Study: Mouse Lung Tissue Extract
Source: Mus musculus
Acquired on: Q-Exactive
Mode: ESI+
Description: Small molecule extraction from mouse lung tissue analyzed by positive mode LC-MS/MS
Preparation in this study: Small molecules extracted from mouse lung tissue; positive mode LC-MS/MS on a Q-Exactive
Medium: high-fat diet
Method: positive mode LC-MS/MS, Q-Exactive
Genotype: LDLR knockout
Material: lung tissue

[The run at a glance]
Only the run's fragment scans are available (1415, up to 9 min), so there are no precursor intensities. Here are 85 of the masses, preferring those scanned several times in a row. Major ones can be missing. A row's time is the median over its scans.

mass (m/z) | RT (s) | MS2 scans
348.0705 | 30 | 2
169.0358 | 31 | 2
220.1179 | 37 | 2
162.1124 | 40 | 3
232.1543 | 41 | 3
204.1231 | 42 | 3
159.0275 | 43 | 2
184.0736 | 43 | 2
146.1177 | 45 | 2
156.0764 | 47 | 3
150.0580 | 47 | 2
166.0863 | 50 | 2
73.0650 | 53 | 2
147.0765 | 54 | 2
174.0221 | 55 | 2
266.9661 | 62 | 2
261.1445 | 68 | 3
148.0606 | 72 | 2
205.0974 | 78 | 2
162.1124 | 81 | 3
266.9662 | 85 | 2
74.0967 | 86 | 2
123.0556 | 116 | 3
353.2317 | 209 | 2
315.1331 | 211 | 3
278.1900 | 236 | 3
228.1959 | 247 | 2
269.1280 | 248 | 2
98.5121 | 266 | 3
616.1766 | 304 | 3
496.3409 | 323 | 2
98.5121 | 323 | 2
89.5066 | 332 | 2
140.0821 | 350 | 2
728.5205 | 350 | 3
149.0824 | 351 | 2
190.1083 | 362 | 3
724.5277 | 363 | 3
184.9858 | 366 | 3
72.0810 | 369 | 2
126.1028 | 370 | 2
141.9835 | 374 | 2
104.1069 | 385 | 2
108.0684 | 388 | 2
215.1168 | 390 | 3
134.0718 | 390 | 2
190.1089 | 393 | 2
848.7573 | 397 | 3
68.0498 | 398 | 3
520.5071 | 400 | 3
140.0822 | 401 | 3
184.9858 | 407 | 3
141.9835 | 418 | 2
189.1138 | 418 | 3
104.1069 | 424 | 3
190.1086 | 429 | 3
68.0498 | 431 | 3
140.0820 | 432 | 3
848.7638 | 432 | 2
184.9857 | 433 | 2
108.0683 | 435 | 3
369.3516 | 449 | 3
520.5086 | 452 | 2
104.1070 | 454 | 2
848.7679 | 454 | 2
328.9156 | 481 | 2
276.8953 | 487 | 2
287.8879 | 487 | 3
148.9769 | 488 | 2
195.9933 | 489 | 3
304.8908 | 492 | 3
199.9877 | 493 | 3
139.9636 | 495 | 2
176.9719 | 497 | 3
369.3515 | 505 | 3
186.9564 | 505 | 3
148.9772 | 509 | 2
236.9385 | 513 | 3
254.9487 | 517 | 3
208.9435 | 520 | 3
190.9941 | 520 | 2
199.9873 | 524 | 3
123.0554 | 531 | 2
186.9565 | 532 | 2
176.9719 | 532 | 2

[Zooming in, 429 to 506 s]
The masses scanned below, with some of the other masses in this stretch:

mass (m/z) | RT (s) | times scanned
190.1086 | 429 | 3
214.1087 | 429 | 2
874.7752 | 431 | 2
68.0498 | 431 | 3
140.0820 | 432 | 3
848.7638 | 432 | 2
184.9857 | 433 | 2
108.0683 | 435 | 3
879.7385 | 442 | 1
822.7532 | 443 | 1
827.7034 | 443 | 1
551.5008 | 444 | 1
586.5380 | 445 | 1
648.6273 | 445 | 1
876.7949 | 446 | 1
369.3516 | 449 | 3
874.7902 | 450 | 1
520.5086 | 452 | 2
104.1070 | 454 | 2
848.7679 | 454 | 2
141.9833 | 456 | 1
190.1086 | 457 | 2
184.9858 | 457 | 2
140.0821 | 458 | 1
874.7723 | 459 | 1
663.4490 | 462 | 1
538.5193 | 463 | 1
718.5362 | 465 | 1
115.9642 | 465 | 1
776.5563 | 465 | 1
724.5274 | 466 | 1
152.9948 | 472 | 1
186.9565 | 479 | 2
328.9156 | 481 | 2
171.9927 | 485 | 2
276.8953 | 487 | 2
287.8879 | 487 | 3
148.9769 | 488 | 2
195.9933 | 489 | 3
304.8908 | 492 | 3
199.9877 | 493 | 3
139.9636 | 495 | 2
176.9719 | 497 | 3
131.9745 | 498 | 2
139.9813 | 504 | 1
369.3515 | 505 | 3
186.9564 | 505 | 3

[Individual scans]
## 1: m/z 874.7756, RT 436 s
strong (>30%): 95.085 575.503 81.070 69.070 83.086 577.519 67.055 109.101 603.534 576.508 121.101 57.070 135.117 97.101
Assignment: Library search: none. No confident formula. Small ions: 135.117 C10H15+, 121.101 C9H13+, 109.101 C8H13+, 97.101 C7H13+, 95.085 C7H11+, 83.086 C6H11+, 81.070 C6H9+, 69.070 C5H9+, 67.055 C5H7+, 57.070 C4H9+.

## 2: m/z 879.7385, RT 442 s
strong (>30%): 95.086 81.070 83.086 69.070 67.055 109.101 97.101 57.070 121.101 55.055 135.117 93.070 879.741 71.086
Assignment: C55H100NaO6+; most likely C55H100O6 as [M+Na]+. No structure assigned. Class: Glycerolipids.
Peak formulas, by exact mass: 55.055 C4H7+; 57.070 C4H9+; 67.055 C5H7+; 69.070 C5H9+; 71.086 C5H11+; 81.070 C6H9+; 83.086 C6H11+; 93.070 C7H9+; 95.086 C7H11+; 97.101 C7H13+; 109.101 C8H13+; 121.101 C9H13+; 135.117 C10H15+; 879.741 precursor

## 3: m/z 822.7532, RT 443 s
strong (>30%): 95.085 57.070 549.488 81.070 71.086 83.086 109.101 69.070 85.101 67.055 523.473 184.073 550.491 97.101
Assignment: [M+NH4]+ of TG 48:1, C51H96O6 (rule-based lipid annotation). Sum composition; the individual chains are not resolved.
Peak formulas, by exact mass: 57.070 C4H9+; 67.055 C5H7+; 69.070 C5H9+; 71.086 C5H11+; 81.070 C6H9+; 83.086 C6H11+; 85.101 C6H13+; 95.085 C7H11+; 97.101 C7H13+; 109.101 C8H13+; 523.473 C33H63O4+; 549.488 C35H65O4+

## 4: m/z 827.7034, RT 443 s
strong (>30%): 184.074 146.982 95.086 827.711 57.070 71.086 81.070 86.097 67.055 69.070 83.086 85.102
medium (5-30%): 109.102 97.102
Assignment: Elutes with scan 3, and the two masses fit one molecule, C51H96O6, as [M+NH4]+ there and [M+Na]+ here. Going by this scan only: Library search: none. No confident formula. Small ions: 109.102 C8H13+, 97.102 C7H13+, 95.086 C7H11+, 86.097 C5H12N+, 85.102 C6H13+, 83.086 C6H11+, 81.070 C6H9+, 71.086 C5H11+, 69.070 C5H9+, 67.055 C5H7+, 57.070 C4H9+.

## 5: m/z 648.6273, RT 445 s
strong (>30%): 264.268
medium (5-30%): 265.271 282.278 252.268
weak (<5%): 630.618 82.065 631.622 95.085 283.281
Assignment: Fragments are those of a ceramide. Mass fits Cer 18:1;O2/24:1, C42H81NO3, as [M+H]+.
Peak formulas, by exact mass: 82.065 C5H8N+; 252.268 C17H34N+; 264.268 C18H34N+; 282.278 C18H36NO+; 630.618 C42H80NO2+ loss of H2O

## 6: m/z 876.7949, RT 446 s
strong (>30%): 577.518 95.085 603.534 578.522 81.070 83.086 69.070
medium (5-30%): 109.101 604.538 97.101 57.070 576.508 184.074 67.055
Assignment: C55H106NO6+; most likely C55H102O6 as [M+NH4]+. No structure assigned. Class: Glycerolipids.
Peak formulas, by exact mass: 57.070 C4H9+; 67.055 C5H7+; 69.070 C5H9+; 81.070 C6H9+; 83.086 C6H11+; 95.085 C7H11+; 97.101 C7H13+; 109.101 C8H13+; 576.508 C37H68O4+•; 577.518 C37H69O4+; 603.534 C39H71O4+

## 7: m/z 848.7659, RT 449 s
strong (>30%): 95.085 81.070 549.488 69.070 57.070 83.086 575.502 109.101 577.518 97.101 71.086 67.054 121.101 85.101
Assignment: Level 3: TG 50:2 | C53H98O6 | [M+NH4]+.
Peak formulas, by exact mass: 57.070 C4H9+; 67.054 C5H7+; 69.070 C5H9+; 71.086 C5H11+; 81.070 C6H9+; 83.086 C6H11+; 85.101 C6H13+; 95.085 C7H11+; 97.101 C7H13+; 109.101 C8H13+; 121.101 C9H13+; 549.488 C35H65O4+; 575.502 C37H67O4+; 577.518 C37H69O4+

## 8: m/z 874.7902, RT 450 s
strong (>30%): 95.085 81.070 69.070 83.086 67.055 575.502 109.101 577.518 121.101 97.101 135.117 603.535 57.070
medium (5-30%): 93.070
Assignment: Lipid: TG 52:3 (C55H100O6, [M+NH4]+).
Peak formulas, by exact mass: 57.070 C4H9+; 67.055 C5H7+; 69.070 C5H9+; 81.070 C6H9+; 83.086 C6H11+; 93.070 C7H9+; 95.085 C7H11+; 97.101 C7H13+; 109.101 C8H13+; 121.101 C9H13+; 135.117 C10H15+; 575.502 C37H67O4+; 577.518 C37H69O4+; 603.535 C39H71O4+

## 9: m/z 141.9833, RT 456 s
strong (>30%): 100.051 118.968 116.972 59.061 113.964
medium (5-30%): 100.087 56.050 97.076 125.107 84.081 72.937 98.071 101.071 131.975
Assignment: Reads as inorganic or metal-containing ion. This scan alone may not settle the call.

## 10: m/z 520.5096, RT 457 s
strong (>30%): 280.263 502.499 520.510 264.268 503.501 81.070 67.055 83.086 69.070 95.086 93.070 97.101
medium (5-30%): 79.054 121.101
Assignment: The fragments point to ceramide: Cer 18:1;O2/16:0, C34H67NO3, [M+H-H2O]+.
Peak formulas, by exact mass: 67.055 C5H7+; 69.070 C5H9+; 79.054 C6H7+; 81.070 C6H9+; 83.086 C6H11+; 93.070 C7H9+; 95.086 C7H11+; 97.101 C7H13+; 121.101 C9H13+; 264.268 C18H34N+; 280.263 C18H34NO+; 502.499 C34H64NO+ loss of H2O; 520.510 precursor

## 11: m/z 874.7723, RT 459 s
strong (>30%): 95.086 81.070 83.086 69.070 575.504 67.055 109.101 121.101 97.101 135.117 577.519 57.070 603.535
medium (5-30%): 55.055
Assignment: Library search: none. No confident formula. Small ions: 135.117 C10H15+, 121.101 C9H13+, 109.101 C8H13+, 97.101 C7H13+, 95.086 C7H11+, 83.086 C6H11+, 81.070 C6H9+, 69.070 C5H9+, 67.055 C5H7+, 57.070 C4H9+, 55.055 C4H7+.

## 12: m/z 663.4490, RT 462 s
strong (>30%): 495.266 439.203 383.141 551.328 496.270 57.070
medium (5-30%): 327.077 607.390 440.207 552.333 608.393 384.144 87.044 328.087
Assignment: Putatively Tris(2,4-di-tert-butylphenyl)phosphate (C42H63O4P, [M+H]+): CC(C)(C)c1ccc(OP(=O)(Oc2ccc(C(C)(C)C)cc2C(C)(C)C)Oc2ccc(C(C)(C)C)cc2C(C)(C)C)c(C(C)(C)C)c1. Class: Organic acids and derivatives / Organic phosphoric acids and derivatives.
Peak formulas, by exact mass: 327.077 C18H16O4P+; 383.141 C22H24O4P+; 439.203 C26H32O4P+; 495.266 C30H40O4P+ loss of C12H24; 551.328 C34H48O4P+ loss of C8H16; 607.390 C38H56O4P+ loss of C4H8

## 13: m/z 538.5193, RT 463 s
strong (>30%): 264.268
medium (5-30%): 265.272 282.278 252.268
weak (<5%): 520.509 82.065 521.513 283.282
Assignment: Cer 18:1;O2/16:0, C34H67NO3, [M+H]+; ceramide by its class-specific fragments. Double-bond positions are not determined.
Peak formulas, by exact mass: 82.065 C5H8N+; 252.268 C17H34N+; 264.268 C18H34N+; 282.278 C18H36NO+; 520.509 C34H66NO2+ loss of H2O

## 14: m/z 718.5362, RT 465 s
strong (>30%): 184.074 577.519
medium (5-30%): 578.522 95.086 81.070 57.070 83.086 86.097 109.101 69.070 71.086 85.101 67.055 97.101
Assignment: The ion is C39H77NO8P+. Class: Glycerophospholipids.
Peak formulas, by exact mass: 57.070 C4H9+; 67.055 C5H7+; 69.070 C5H9+; 71.086 C5H11+; 81.070 C6H9+; 83.086 C6H11+; 85.101 C6H13+; 86.097 C5H12N+; 95.086 C7H11+; 97.101 C7H13+; 109.101 C8H13+; 184.074 C5H15NO4P+; 577.519 C37H69O4+ loss of C2H8NO4P

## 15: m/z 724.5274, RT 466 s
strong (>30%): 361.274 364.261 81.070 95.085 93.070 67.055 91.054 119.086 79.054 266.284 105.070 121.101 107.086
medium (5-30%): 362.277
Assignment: The ion is C41H75NO7P+.
Peak formulas, by exact mass: 67.055 C5H7+; 79.054 C6H7+; 81.070 C6H9+; 91.054 C7H7+; 93.070 C7H9+; 95.085 C7H11+; 105.070 C8H9+; 107.086 C8H11+; 119.086 C9H11+; 121.101 C9H13+; 266.284 C18H36N+; 361.274 C23H37O3+; 364.261 C18H39NO4P+

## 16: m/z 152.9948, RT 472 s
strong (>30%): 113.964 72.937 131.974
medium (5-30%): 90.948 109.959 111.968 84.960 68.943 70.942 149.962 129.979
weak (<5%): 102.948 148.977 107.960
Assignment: Reads as inorganic or metal-containing ion.

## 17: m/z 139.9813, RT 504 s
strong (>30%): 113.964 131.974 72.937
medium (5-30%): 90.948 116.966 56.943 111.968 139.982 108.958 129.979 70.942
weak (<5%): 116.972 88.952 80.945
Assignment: Reads as inorganic or metal-containing ion.

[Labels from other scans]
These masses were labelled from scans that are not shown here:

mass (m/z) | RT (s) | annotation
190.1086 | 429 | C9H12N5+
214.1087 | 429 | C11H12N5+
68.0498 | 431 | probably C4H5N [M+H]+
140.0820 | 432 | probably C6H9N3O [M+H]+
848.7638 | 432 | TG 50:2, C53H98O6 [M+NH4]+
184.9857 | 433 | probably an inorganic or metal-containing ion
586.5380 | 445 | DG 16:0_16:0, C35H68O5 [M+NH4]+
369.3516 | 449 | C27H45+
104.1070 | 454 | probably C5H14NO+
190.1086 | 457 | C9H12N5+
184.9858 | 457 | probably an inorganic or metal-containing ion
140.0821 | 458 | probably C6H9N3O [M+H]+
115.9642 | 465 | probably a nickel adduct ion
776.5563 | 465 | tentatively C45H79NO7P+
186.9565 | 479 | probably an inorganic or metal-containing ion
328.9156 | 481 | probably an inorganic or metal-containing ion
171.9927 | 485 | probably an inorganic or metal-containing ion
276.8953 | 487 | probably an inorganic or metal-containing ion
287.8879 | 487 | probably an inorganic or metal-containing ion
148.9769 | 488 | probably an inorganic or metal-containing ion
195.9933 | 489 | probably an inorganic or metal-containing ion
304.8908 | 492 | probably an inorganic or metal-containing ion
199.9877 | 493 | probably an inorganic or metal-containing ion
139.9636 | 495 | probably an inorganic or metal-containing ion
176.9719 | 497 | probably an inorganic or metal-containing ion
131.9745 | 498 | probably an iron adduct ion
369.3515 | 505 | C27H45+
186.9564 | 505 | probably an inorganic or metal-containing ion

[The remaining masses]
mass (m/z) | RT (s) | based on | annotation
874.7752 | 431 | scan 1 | unassigned
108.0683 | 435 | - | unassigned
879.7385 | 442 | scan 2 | probably C55H100O6 [M+Na]+
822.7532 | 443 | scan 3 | TG 48:1, C51H96O6 [M+NH4]+
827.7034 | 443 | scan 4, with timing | probably [M+Na]+ of the molecule that gives 822.7532 (TG 48:1)
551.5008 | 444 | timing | probably [M+H-H2O]+ of the molecule that gives 586.5380 (DG 16:0_16:0)
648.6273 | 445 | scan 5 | Cer 18:1;O2/24:1, C42H81NO3 [M+H]+
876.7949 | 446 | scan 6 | probably C55H102O6 [M+NH4]+
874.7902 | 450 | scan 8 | TG 52:3, C55H100O6 [M+NH4]+
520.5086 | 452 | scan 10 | Cer 18:1;O2/16:0, C34H67NO3 [M+H-H2O]+
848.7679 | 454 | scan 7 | TG 50:2, C53H98O6 [M+NH4]+
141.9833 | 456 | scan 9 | probably an inorganic or metal-containing ion
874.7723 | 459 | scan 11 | unassigned
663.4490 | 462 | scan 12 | putatively Tris(2,4-di-tert-butylphenyl)phosphate, C42H63O4P [M+H]+, usually a lab contaminant
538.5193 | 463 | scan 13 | Cer 18:1;O2/16:0, C34H67NO3 [M+H]+
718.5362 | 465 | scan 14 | C39H77NO8P+
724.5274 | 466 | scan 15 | C41H75NO7P+
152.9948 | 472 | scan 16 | probably an inorganic or metal-containing ion
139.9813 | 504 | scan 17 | probably an inorganic or metal-containing ion

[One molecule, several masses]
- At 443 s, 2 masses probably come from one molecule, TG 48:1 (C51H96O6): 822.7532 [M+NH4]+ and 827.7034 [M+Na]+.
- At 445 s, 2 masses probably come from one molecule, DG 16:0_16:0 (C35H68O5): 586.5380 [M+NH4]+ and 551.5008 [M+H-H2O]+.